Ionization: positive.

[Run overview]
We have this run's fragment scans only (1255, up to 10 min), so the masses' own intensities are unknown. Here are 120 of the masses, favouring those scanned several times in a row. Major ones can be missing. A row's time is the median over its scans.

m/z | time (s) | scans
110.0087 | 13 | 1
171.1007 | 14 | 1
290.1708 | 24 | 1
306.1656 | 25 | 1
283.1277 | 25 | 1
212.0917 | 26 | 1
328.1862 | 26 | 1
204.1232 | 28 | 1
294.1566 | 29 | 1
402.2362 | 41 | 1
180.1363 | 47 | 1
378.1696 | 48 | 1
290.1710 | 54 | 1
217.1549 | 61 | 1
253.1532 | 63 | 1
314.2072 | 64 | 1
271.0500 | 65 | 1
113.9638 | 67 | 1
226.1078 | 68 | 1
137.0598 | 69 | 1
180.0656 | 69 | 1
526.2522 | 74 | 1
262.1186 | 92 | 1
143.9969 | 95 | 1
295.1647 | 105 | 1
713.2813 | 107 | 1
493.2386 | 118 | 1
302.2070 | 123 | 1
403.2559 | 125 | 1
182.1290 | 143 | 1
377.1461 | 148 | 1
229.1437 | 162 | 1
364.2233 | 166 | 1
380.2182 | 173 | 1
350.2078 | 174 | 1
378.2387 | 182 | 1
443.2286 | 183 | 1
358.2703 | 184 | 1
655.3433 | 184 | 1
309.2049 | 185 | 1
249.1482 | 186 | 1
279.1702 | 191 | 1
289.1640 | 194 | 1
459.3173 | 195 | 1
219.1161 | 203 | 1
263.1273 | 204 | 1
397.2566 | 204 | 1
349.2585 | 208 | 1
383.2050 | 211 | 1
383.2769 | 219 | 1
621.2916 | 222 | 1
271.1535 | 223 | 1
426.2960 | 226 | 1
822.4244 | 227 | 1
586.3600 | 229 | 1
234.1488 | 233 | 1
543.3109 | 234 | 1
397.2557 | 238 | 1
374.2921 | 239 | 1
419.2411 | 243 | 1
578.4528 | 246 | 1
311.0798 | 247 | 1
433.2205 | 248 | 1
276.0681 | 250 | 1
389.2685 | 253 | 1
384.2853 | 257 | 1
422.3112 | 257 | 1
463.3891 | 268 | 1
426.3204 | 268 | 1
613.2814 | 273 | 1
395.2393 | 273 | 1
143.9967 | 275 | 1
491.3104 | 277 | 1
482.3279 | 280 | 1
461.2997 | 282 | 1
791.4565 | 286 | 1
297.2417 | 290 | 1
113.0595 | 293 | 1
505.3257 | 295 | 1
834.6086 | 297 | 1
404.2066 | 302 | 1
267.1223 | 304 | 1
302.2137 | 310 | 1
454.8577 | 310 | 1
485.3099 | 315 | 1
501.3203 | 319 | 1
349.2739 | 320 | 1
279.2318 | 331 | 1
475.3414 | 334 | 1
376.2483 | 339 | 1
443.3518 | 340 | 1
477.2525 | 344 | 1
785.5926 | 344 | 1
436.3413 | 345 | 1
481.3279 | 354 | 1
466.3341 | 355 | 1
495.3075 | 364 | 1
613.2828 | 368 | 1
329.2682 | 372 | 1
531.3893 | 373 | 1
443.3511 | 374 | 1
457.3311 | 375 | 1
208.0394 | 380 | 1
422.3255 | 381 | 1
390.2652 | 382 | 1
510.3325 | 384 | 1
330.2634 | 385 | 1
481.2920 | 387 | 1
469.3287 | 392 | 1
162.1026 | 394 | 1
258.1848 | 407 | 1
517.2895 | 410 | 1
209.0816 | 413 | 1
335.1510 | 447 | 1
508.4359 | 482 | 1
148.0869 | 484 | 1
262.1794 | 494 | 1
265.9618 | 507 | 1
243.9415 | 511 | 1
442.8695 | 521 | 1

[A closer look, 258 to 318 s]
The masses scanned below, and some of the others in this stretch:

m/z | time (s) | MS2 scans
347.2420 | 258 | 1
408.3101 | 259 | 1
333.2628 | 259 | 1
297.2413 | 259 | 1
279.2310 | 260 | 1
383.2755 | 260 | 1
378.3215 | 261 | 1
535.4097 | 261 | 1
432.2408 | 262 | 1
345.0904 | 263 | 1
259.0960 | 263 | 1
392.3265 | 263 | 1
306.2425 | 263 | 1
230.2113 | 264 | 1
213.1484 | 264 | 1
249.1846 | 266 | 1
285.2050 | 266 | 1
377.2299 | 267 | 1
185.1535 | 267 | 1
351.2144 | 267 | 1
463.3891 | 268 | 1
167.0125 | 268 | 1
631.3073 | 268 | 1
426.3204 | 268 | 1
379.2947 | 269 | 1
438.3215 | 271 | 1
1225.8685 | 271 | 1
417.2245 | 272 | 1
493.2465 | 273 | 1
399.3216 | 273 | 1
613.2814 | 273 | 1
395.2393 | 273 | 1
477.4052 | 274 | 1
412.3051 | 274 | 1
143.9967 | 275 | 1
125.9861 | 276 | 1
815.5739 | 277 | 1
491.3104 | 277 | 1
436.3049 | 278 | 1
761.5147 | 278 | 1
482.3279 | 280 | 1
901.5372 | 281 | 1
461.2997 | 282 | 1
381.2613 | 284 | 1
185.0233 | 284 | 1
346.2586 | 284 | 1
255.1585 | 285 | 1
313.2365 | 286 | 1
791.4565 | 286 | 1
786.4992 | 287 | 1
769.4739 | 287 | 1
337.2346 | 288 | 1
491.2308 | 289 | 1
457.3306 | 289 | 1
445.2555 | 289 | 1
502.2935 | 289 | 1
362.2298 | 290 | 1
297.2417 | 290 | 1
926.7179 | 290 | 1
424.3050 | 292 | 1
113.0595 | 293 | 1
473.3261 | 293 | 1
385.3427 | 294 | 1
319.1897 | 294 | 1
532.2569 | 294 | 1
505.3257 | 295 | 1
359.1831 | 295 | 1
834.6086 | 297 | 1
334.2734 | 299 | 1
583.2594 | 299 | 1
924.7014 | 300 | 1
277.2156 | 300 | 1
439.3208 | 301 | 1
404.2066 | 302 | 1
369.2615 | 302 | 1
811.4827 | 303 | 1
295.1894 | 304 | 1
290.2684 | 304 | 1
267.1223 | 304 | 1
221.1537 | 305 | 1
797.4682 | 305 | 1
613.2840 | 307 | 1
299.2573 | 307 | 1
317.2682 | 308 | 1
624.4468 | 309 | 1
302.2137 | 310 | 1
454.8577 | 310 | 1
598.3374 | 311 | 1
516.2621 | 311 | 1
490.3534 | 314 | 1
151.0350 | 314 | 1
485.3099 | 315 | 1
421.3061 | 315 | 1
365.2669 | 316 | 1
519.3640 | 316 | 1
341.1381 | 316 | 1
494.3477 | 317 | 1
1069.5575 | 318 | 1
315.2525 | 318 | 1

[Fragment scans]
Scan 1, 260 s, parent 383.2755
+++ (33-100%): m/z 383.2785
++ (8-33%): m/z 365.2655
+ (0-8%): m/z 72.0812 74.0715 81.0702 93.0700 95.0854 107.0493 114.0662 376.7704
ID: Mass differences fit H2O to 365.2655. Tentative formulas, best first: C18H35N6O3+, score 0.67. The first would be C18H34N6O3 as [M+H]+. Under C18H35N6O3+: assigned ions: 365.2655 C18H33N6O2+, 114.0662 C4H8N3O+, 107.0493 C7H7O+, 95.0854 C7H11+, 93.0700 C7H9+, 81.0702 C6H9+, 72.0812 C4H10N+.

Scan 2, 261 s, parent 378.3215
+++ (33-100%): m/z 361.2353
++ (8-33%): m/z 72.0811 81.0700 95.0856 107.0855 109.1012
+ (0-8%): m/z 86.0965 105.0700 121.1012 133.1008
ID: Low-mass fragments fit 133.1008 C10H13+, 121.1012 C9H13+, 109.1012 C8H13+, 107.0855 C8H11+, 105.0700 C8H9+, 95.0856 C7H11+, 86.0965 C5H12N+, 81.0700 C6H9+, 72.0811 C4H10N+.

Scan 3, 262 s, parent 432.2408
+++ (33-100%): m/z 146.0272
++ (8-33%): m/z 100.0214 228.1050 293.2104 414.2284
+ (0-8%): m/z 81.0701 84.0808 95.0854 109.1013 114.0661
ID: Low-mass fragments fit 114.0661 C4H8N3O+, 95.0854 C7H11+, 81.0701 C6H9+.

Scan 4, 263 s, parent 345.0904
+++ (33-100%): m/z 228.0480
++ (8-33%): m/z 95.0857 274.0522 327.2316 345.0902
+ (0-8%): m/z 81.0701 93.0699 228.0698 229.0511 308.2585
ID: Ion C17H17N2O4S+, likely [M+H]+ of C17H16N2O4S; structure open.
Fragment ions:
- 345.0902 C17H17N2O4S+ (precursor)
- 274.0522 C14H12NO3S+ (C3H5NO lost)
- 228.0480 C13H10NOS+
- 95.0857 C7H11+
- 93.0699 C7H9+

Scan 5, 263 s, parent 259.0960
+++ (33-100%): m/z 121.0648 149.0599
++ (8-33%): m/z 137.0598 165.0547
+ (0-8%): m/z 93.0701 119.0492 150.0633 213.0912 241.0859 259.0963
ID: [M+H]+ of C15H14O4; best candidate, uncertain: O-Desmethylangolensin, CC(C(=O)c1ccc(O)cc1O)c1ccc(O)cc1. Class: Stilbenes.
Fragment ions:
- 259.0963 C15H15O4+ (precursor)
- 213.0912 C14H13O2+ (CH2O2 lost)
- 165.0547 C9H9O3+ (C6H6O lost)
- 149.0599 C9H9O2+
- 137.0598 C8H9O2+
- 121.0648 C8H9O+
- 119.0492 C8H7O+
Possible structures for C15H14O4 [M+H]+ (probability):
- O-Desmethylangolensin, CC(C(=O)c1ccc(O)cc1O)c1ccc(O)cc1 54%
- other 46%

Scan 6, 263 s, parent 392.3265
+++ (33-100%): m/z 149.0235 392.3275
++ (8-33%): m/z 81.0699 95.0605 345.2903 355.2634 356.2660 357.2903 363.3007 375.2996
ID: Tentative composition C23H42N3O2+.
Fragment ions:
- 392.3275 C23H42N3O2+ (precursor)
- 375.2996 C23H39N2O2+ (NH3 lost)
- 363.3007 C22H39N2O2+ (CH3N lost)
- 357.2903 C23H37N2O+ (H2O + NH3 lost)
- 345.2903 C22H37N2O+ (CH5NO lost)
- 95.0605 C5H7N2+
- 81.0699 C6H9+

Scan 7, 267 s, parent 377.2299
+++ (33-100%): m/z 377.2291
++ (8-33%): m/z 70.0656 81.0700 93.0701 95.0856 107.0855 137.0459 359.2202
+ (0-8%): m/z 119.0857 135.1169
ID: Mass differences fit H2O to 359.2202. Low-mass fragments fit 135.1169 C10H15+, 119.0857 C9H11+, 107.0855 C8H11+, 95.0856 C7H11+, 93.0701 C7H9+, 81.0700 C6H9+, 70.0656 C4H8N+.

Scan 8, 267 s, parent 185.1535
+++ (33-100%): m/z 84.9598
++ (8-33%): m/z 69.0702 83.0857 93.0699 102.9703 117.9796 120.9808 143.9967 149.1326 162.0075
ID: Ion C11H21O2+, likely [M+H]+ of C11H20O2; structure open. Some main peaks are unassigned, so the spectrum may be mixed.

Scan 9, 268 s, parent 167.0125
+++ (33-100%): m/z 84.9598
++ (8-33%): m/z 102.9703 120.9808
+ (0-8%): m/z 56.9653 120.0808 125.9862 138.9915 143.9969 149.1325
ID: Likely inorganic or metal-containing ion.

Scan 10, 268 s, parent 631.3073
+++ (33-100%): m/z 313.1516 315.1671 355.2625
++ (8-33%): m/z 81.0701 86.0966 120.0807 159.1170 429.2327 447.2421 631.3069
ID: Low-mass fragments fit 159.1170 C12H15+, 120.0807 C8H10N+, 86.0966 C5H12N+, 81.0701 C6H9+. Tentative formulas, best first: C29H47N2O13+, score 0.11.

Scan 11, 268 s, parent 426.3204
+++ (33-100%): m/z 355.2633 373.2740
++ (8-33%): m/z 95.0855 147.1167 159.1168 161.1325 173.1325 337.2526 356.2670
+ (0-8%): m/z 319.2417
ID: Likely Muricholic acid, CC(CCC(=O)O)C1CCC2C3C(O)C(O)C4CC(O)CCC4(C)C3CCC12C (C24H40O5, [M+NH4]+). Class: Steroids and steroid derivatives.
Fragment ions:
- 373.2740 C24H37O3+ (2 H2O + NH3 lost)
- 355.2633 C24H35O2+
- 337.2526 C24H33O+
- 173.1325 C13H17+
- 161.1325 C12H17+
- 159.1168 C12H15+
- 147.1167 C11H15+
- 95.0855 C7H11+
Possible structures for C24H40O5 [M+NH4]+ (probability):
- Muricholic acid, CC(CCC(=O)O)C1CCC2C3C(O)C(O)C4CC(O)CCC4(C)C3CCC12C 73%
- CC(CCC(=O)O)C1CCC2C3C(O)CC4CC(O)CCC4(C)C3C(O)CC12C 5%
- other 22%

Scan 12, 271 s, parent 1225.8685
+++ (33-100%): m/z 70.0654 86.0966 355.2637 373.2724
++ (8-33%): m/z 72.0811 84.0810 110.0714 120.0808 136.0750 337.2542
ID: Low-mass fragments fit 120.0808 C8H10N+, 86.0966 C5H12N+, 84.0810 C5H10N+, 72.0811 C4H10N+, 70.0654 C4H8N+.

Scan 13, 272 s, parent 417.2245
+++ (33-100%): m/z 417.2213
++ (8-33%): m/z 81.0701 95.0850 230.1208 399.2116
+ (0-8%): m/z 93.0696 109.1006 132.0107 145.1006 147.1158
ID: Low-mass fragments fit 145.1006 C11H13+, 109.1006 C8H13+, 95.0850 C7H11+, 93.0696 C7H9+, 81.0701 C6H9+.

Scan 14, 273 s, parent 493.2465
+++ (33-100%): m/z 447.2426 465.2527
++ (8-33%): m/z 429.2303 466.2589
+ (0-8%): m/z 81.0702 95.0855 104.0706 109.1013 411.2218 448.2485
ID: Mass differences fit CO to 465.2527, CH2O2 to 447.2426, CH2O2 + H2O to 429.2303.

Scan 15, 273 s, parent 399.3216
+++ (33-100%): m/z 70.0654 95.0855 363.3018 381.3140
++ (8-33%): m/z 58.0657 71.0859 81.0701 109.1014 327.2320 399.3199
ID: Ion C22H43N2O4+, likely [M+H]+ of C22H42N2O4; structure open.
Fragment ions:
- 399.3199 C22H43N2O4+ (precursor)
- 363.3018 C22H39N2O2+ (2 H2O lost)
- 109.1014 C8H13+
- 95.0855 C7H11+
- 81.0701 C6H9+
- 71.0859 C5H11+
- 70.0654 C4H8N+
- 58.0657 C3H8N+

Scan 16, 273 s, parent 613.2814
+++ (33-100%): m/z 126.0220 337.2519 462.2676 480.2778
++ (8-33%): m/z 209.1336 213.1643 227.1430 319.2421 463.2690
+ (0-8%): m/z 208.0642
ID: Tentatively 3-Sulfocholyltaurine, CC(CCC(=O)NCCS(=O)(=O)O)C1CCC2C3C(O)CC4CC(OS(=O)(=O)O)CCC4(C)C3CC(O)C12C or a related isomer (C26H45NO10S2, [M+NH4]+). Class: Steroids and steroid derivatives.
Fragment ions:
- 462.2676 C22H40NO9+
- 227.1430 C16H19O+
- 213.1643 C16H21+
- 209.1336 C16H17+
- 208.0642 C7H14NO4S+
- 126.0220 C2H8NO3S+
Possible structures for C26H45NO10S2 [M+NH4]+ (probability):
- 3-Sulfocholyltaurine, CC(CCC(=O)NCCS(=O)(=O)O)C1CCC2C3C(O)CC4CC(OS(=O)(=O)O)CCC4(C)C3CC(O)C12C 28%
- CC(CCC(=O)NCCS(=O)(=O)O)C1CCC2C3C(OS(=O)(=O)O)CC4CC(O)CCC4(C)C3CC(O)C12C 14%
- CC(CCC(=O)NCCS(=O)(=O)O)C1CCC2C3C(O)CC4CC(O)CCC4(C)C3CC(OS(=O)(=O)O)C12C (in silico) 3%
- other 55%

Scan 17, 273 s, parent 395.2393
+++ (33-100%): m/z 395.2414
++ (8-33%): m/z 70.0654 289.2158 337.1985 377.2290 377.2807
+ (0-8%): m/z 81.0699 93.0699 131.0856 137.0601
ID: Mass differences fit H2O to 377.2290. Low-mass fragments fit 131.0856 C10H11+, 93.0699 C7H9+, 81.0699 C6H9+, 70.0654 C4H8N+.

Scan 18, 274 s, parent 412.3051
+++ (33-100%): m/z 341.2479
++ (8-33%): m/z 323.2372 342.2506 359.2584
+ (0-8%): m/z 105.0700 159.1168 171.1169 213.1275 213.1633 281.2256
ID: [M+NH4]+ of C23H38O5; best candidate, uncertain: Norcholic acid, CC(CC(=O)O)C1CCC2C3C(O)CC4CC(O)CCC4(C)C3CC(O)C12C. Class: Steroids and steroid derivatives.
Fragment ions:
- 359.2584 C23H35O3+ (2 H2O + NH3 lost)
- 341.2479 C23H33O2+
- 323.2372 C23H31O+
- 281.2256 C21H29+
- 213.1633 C16H21+
- 213.1275 C15H17O+
- 171.1169 C13H15+
- 159.1168 C12H15+
- 105.0700 C8H9+
Possible structures for C23H38O5 [M+NH4]+ (probability):
- Norcholic acid, CC(CC(=O)O)C1CCC2C3C(O)CC4CC(O)CCC4(C)C3CC(O)C12C 53%
- CC(CCC(=O)O)C1CCC2C1C(O)CC1C2C(O)CC2CC(O)CCC21C 8%
- CC(CCC(=O)O)C1CCC2C3C(O)CC4CC(O)CCC4C3CC(O)C12C 5%
- Noravicholic acid, CC(CC(=O)O)C1C(O)CC2C3C(O)CC4CC(O)CCC4(C)C3CCC21C 4%
- CC(CCC(=O)O)C1C(O)CC2C1CCC1C2C(O)CC2CC(O)CCC21C 4%
- other 26%

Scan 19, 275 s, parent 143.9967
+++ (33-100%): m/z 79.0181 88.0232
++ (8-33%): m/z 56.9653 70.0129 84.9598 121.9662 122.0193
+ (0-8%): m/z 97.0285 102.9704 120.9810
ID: Likely inorganic or metal-containing ion. This scan alone may not settle the call.

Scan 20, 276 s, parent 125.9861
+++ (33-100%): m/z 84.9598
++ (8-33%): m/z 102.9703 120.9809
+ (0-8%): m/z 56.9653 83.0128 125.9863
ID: Reads as calcium adduct ion (CaC3H4NO2+).

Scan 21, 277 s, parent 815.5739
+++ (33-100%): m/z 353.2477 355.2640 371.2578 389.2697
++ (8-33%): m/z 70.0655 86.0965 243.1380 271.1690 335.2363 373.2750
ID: Low-mass fragments fit 86.0965 C5H12N+, 70.0655 C4H8N+.

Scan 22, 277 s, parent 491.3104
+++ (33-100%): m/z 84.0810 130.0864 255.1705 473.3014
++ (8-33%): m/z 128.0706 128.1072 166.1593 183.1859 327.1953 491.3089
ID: Tentative composition C27H43N2O6+.
Fragment ions:
- 491.3089 C27H43N2O6+ (precursor)
- 473.3014 C27H41N2O5+ (H2O lost)
- 327.1953 C21H27O3+
- 255.1705 C13H23N2O3+
- 183.1859 C11H23N2+
- 166.1593 C11H20N+
- 130.0864 C6H12NO2+
- 128.1072 C7H14NO+
- 128.0706 C6H10NO2+
- 84.0810 C5H10N+

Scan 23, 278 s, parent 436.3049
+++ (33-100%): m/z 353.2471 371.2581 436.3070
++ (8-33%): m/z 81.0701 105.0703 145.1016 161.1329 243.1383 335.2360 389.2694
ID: Low-mass fragments fit 161.1329 C12H17+, 145.1016 C11H13+, 105.0703 C8H9+, 81.0701 C6H9+. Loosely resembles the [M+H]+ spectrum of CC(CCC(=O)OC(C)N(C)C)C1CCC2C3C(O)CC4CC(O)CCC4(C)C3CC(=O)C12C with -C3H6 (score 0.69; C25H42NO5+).

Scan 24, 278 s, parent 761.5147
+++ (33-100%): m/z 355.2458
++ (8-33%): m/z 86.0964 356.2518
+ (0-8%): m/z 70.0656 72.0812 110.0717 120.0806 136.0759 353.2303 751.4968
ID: Low-mass fragments fit 86.0964 C5H12N+, 70.0656 C4H8N+.

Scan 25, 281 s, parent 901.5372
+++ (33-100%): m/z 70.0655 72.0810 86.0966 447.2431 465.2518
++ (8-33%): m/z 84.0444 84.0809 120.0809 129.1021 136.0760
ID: Low-mass fragments fit 136.0760 C8H10NO+, 120.0809 C8H10N+, 86.0966 C5H12N+, 84.0809 C5H10N+, 84.0444 C4H6NO+, 72.0810 C4H10N+, 70.0655 C4H8N+.

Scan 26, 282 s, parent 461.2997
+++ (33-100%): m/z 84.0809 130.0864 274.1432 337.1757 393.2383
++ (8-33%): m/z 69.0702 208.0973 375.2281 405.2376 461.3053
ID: Ion C26H41N2O5+, likely [M+H]+ of C26H40N2O5; structure open.
Fragment ions:
- 461.3053 C26H41N2O5+ (precursor)
- 405.2376 C22H33N2O5+ (C4H8 lost)
- 393.2383 C21H33N2O5+ (C5H8 lost)
- 375.2281 C21H31N2O4+ (C5H10O lost)
- 337.1757 C17H25N2O5+
- 274.1432 C16H20NO3+
- 208.0973 C11H14NO3+
- 130.0864 C6H12NO2+
- 84.0809 C5H10N+
- 69.0702 C5H9+

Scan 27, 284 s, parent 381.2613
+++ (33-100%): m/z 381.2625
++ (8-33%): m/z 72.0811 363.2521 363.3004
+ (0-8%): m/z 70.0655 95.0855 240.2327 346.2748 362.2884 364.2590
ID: Mass differences fit H2O to 363.2521. Low-mass fragments fit 95.0855 C7H11+, 72.0811 C4H10N+, 70.0655 C4H8N+.

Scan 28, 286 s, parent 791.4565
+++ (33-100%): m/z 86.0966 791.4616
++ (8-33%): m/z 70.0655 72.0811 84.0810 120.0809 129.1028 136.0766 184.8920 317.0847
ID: Low-mass fragments fit 136.0766 C8H10NO+, 129.1028 C6H13N2O+, 120.0809 C8H10N+, 86.0966 C5H12N+, 84.0810 C5H10N+, 72.0811 C4H10N+, 70.0655 C4H8N+.

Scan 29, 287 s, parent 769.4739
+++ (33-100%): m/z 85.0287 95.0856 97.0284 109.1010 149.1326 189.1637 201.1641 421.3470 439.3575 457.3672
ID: Low-mass fragments fit 149.1326 C11H17+, 109.1010 C8H13+, 95.0856 C7H11+, 85.0287 C4H5O2+.

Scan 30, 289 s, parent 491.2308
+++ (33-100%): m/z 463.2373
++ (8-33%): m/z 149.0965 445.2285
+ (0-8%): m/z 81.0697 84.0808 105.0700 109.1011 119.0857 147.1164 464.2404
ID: Mass differences fit CO to 463.2373. Low-mass fragments fit 149.0965 C10H13O+, 147.1164 C11H15+, 119.0857 C9H11+, 84.0808 C5H10N+, 81.0697 C6H9+. Tentative formulas, best first: C32H31N2O3+, score 0.08.

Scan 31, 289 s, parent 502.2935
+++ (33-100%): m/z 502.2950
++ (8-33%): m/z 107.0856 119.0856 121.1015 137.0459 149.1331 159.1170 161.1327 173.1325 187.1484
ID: Tentative composition C27H45NNaO4S+. This ion alone may not settle the call.
Fragment ions:
- 502.2950 C27H45NNaO4S+ (precursor)
- 187.1484 C14H19+
- 173.1325 C13H17+
- 161.1327 C12H17+
- 159.1170 C12H15+
- 149.1331 C11H17+
- 121.1015 C9H13+
- 119.0856 C9H11+
- 107.0856 C8H11+

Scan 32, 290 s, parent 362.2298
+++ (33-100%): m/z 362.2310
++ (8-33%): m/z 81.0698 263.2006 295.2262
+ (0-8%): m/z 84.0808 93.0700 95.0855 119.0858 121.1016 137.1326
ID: Likely the lipid CAR 12:2 (C19H33NO4, [M+Na]+). This ion alone may not settle the call.
Fragment ions:
- 362.2310 C19H33NNaO4+ (precursor)
- 263.2006 C17H27O2+ (C2H6NNaO2 lost)
- 137.1326 C10H17+
- 121.1016 C9H13+
- 119.0858 C9H11+
- 95.0855 C7H11+
- 93.0700 C7H9+
- 84.0808 C5H10N+
- 81.0698 C6H9+

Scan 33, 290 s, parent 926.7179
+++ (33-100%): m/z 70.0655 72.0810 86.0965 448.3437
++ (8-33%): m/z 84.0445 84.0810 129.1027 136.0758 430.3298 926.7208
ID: Low-mass fragments fit 129.1027 C6H13N2O+, 86.0965 C5H12N+, 84.0810 C5H10N+, 84.0445 C4H6NO+, 72.0810 C4H10N+, 70.0655 C4H8N+.

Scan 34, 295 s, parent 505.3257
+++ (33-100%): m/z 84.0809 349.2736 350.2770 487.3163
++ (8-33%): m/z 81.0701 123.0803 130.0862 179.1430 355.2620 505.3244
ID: Mass differences fit H2O to 487.3163. Tentative formulas, best first: C28H45N2O6+, score 0.75. Under C28H45N2O6+: peaks explained: 487.3163 C28H43N2O5+, 355.2620 C24H35O2+, 349.2736 C22H37O3+, 179.1430 C12H19O+, 130.0862 C6H12NO2+, 123.0803 C8H11O+, 84.0809 C5H10N+, 81.0701 C6H9+.

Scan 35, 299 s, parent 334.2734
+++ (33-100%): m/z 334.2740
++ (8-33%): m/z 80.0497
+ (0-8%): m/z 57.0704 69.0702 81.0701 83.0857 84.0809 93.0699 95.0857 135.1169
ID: Likely 16-pyridin-1-ium-1-ylhexadecanoic acid, O=C(O)CCCCCCCCCCCCCCC[n+]1ccccc1 or a close isomer (C21H36NO2, [M]+).
Fragment ions:
- 334.2740 C21H36NO2+ (precursor)
- 95.0857 C7H11+
- 81.0701 C6H9+
- 80.0497 C5H6N+
- 69.0702 C5H9+
- 57.0704 C4H9+

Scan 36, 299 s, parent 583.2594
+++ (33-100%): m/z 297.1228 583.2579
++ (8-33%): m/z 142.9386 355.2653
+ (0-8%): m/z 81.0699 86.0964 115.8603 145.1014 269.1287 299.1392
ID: Low-mass fragments fit 145.1014 C11H13+, 86.0964 C5H12N+, 81.0699 C6H9+.

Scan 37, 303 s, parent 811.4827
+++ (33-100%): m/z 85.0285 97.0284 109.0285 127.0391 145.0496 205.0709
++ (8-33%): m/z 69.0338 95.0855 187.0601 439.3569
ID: Low-mass fragments fit 127.0391 C6H7O3+, 95.0855 C7H11+, 85.0285 C4H5O2+, 69.0338 C4H5O+.

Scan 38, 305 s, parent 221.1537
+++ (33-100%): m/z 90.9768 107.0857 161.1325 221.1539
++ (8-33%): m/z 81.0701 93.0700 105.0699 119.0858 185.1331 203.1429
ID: Ion C14H21O2+, likely [M+H]+ of C14H20O2; structure open.
Fragment ions:
- 221.1539 C14H21O2+ (precursor)
- 203.1429 C14H19O+ (H2O lost)
- 185.1331 C14H17+ (2 H2O lost)
- 161.1325 C12H17+ (C2H4O2 lost)
- 119.0858 C9H11+
- 107.0857 C8H11+
- 105.0699 C8H9+
- 93.0700 C7H9+
- 81.0701 C6H9+

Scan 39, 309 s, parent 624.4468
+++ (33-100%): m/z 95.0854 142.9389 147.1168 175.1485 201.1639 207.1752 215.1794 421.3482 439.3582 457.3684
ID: Ion C35H62NO8+, likely [M+NH4]+ of C35H58O8; structure open. Class: Prenol lipids.
Fragment ions:
- 457.3684 C30H49O3+
- 215.1794 C16H23+
- 207.1752 C14H23O+
- 201.1639 C15H21+
- 175.1485 C13H19+
- 147.1168 C11H15+
- 95.0854 C7H11+
Possible structures for C35H58O8 [M+NH4]+ (probability):
- CC1(C)CC2C3=CCC4C5(C)CCC(O)C(C)(CO)C5CCC4(C)C3(C)CCC2(C)C(OC2OCC(O)C(O)C2O)C1O 13%
- CC1(C)CC2C3=CCC4C5(C)CCC(O)C(C)(CO)C5CCC4(C)C3(C)CCC2(C)C(O)C1OC1OCC(O)C(O)C1O 5%
- other 82%

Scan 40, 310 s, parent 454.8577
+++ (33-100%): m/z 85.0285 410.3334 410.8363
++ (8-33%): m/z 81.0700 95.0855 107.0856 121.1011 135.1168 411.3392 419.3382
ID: Low-mass fragments fit 135.1168 C10H15+, 121.1011 C9H13+, 107.0856 C8H11+, 95.0855 C7H11+, 85.0285 C4H5O2+, 81.0700 C6H9+.

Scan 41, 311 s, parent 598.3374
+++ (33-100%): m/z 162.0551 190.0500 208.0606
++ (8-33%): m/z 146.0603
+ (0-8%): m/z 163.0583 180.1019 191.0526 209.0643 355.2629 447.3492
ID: Tentative formulas, best first: C31H52NO8S+, score 0.16.

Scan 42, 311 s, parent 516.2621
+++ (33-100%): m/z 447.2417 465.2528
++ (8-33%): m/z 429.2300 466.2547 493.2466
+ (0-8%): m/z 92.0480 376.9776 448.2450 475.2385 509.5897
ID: Tentative formulas, best first: C25H42NO8S+, score 0.64. Under C25H42NO8S+: peaks explained: 447.2417 C22H39O7S+, 429.2300 C22H37O6S+.

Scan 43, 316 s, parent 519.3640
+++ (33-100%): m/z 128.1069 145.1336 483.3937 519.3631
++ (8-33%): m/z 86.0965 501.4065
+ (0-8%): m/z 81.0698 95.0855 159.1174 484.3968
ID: Low-mass fragments fit 159.1174 C12H15+, 95.0855 C7H11+, 86.0965 C5H12N+, 81.0698 C6H9+.

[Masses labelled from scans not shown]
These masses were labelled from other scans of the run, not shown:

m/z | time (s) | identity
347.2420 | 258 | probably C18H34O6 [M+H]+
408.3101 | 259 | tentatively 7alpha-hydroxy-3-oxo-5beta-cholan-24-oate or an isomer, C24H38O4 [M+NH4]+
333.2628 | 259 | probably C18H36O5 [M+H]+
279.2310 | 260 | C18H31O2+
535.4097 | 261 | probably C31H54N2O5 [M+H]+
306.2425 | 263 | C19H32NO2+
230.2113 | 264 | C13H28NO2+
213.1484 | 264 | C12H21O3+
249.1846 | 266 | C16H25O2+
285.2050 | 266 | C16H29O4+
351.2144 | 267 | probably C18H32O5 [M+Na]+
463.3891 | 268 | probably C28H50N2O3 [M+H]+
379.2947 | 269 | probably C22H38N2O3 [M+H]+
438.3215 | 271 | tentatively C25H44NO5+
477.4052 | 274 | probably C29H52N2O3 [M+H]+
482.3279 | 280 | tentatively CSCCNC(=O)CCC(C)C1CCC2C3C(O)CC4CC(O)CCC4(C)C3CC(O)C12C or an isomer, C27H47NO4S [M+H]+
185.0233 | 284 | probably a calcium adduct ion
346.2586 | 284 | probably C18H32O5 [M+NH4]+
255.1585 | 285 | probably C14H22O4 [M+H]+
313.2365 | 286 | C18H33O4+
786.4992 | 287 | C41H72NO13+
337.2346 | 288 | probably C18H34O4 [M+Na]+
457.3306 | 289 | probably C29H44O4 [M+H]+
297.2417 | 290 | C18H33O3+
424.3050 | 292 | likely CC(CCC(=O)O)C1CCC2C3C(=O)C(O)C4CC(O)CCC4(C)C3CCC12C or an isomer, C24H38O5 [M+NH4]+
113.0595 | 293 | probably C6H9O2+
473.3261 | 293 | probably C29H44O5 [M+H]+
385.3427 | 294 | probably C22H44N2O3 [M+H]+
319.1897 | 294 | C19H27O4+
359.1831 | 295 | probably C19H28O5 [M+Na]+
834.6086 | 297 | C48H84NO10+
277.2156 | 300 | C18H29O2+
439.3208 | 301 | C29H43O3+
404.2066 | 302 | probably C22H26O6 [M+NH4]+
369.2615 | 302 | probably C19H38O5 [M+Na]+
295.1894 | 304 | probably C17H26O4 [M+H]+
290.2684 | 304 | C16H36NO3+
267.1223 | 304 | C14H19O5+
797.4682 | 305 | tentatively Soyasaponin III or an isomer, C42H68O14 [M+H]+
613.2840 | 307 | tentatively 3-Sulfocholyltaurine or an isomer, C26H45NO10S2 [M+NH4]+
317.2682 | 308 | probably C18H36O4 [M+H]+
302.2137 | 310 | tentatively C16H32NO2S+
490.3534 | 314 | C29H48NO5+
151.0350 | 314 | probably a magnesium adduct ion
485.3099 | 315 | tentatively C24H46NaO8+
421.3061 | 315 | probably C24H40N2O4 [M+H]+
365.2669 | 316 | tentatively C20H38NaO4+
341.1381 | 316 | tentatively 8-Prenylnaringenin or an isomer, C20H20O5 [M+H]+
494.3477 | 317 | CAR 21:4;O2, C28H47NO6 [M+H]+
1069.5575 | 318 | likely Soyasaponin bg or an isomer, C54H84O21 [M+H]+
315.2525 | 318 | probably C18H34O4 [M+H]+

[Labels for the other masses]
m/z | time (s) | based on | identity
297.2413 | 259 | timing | probably [M+H-2H2O]+ of the molecule that gives 333.2628 (C18H36O5)
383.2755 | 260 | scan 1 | unknown
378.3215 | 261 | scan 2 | unknown
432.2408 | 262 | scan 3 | unknown
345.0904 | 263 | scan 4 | probably C17H16N2O4S [M+H]+
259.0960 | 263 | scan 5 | tentatively O-Desmethylangolensin, C15H14O4 [M+H]+
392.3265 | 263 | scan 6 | tentatively C23H42N3O2+
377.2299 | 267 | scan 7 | unknown
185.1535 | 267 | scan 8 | probably C11H20O2 [M+H]+ (the spectrum may be mixed)
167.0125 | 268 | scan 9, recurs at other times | probably an inorganic or metal-containing ion (perhaps background, or a peak's tail)
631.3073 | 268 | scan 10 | unknown
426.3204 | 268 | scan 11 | likely Muricholic acid, C24H40O5 [M+NH4]+
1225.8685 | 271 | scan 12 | unknown
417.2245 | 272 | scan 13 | unknown
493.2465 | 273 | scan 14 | unknown
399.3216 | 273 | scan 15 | probably C22H42N2O4 [M+H]+
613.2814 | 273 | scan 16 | tentatively 3-Sulfocholyltaurine or an isomer, C26H45NO10S2 [M+NH4]+
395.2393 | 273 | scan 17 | unknown
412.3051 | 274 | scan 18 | tentatively Norcholic acid, C23H38O5 [M+NH4]+
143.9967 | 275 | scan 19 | probably an inorganic or metal-containing ion
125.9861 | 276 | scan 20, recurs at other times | probably a calcium adduct ion (perhaps background, or a peak's tail)
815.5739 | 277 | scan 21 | unknown
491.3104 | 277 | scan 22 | tentatively C27H43N2O6+
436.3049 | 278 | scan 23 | unknown
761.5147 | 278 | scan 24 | unknown
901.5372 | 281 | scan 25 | unknown
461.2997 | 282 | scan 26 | probably C26H40N2O5 [M+H]+
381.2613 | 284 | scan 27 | unknown
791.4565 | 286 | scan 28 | unknown
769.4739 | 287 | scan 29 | unknown
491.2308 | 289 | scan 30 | unknown
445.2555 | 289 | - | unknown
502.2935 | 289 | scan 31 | tentatively C27H45NNaO4S+
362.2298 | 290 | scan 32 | likely CAR 12:2, C19H33NO4 [M+Na]+
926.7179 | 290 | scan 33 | unknown
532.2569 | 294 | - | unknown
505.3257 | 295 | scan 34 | unknown
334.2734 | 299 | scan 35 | likely 16-pyridin-1-ium-1-ylhexadecanoic acid or an isomer, C21H36NO2 [M]+
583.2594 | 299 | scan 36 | unknown
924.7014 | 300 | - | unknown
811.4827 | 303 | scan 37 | unknown
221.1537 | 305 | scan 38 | probably C14H20O2 [M+H]+
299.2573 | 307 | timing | probably [M+H-H2O]+ of the molecule that gives 317.2682 (C18H36O4)
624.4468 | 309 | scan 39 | probably C35H58O8 [M+NH4]+
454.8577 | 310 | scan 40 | unknown
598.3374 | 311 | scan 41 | unknown
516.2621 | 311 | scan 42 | unknown
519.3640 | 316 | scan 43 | unknown

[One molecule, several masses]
- At 259 s, 2 masses probably come from one molecule, C18H36O5: 333.2628 [M+H]+ and 297.2413 [M+H-2H2O]+.
- At 308 s, 2 masses probably come from one molecule, C18H36O4: 317.2682 [M+H]+ and 299.2573 [M+H-H2O]+.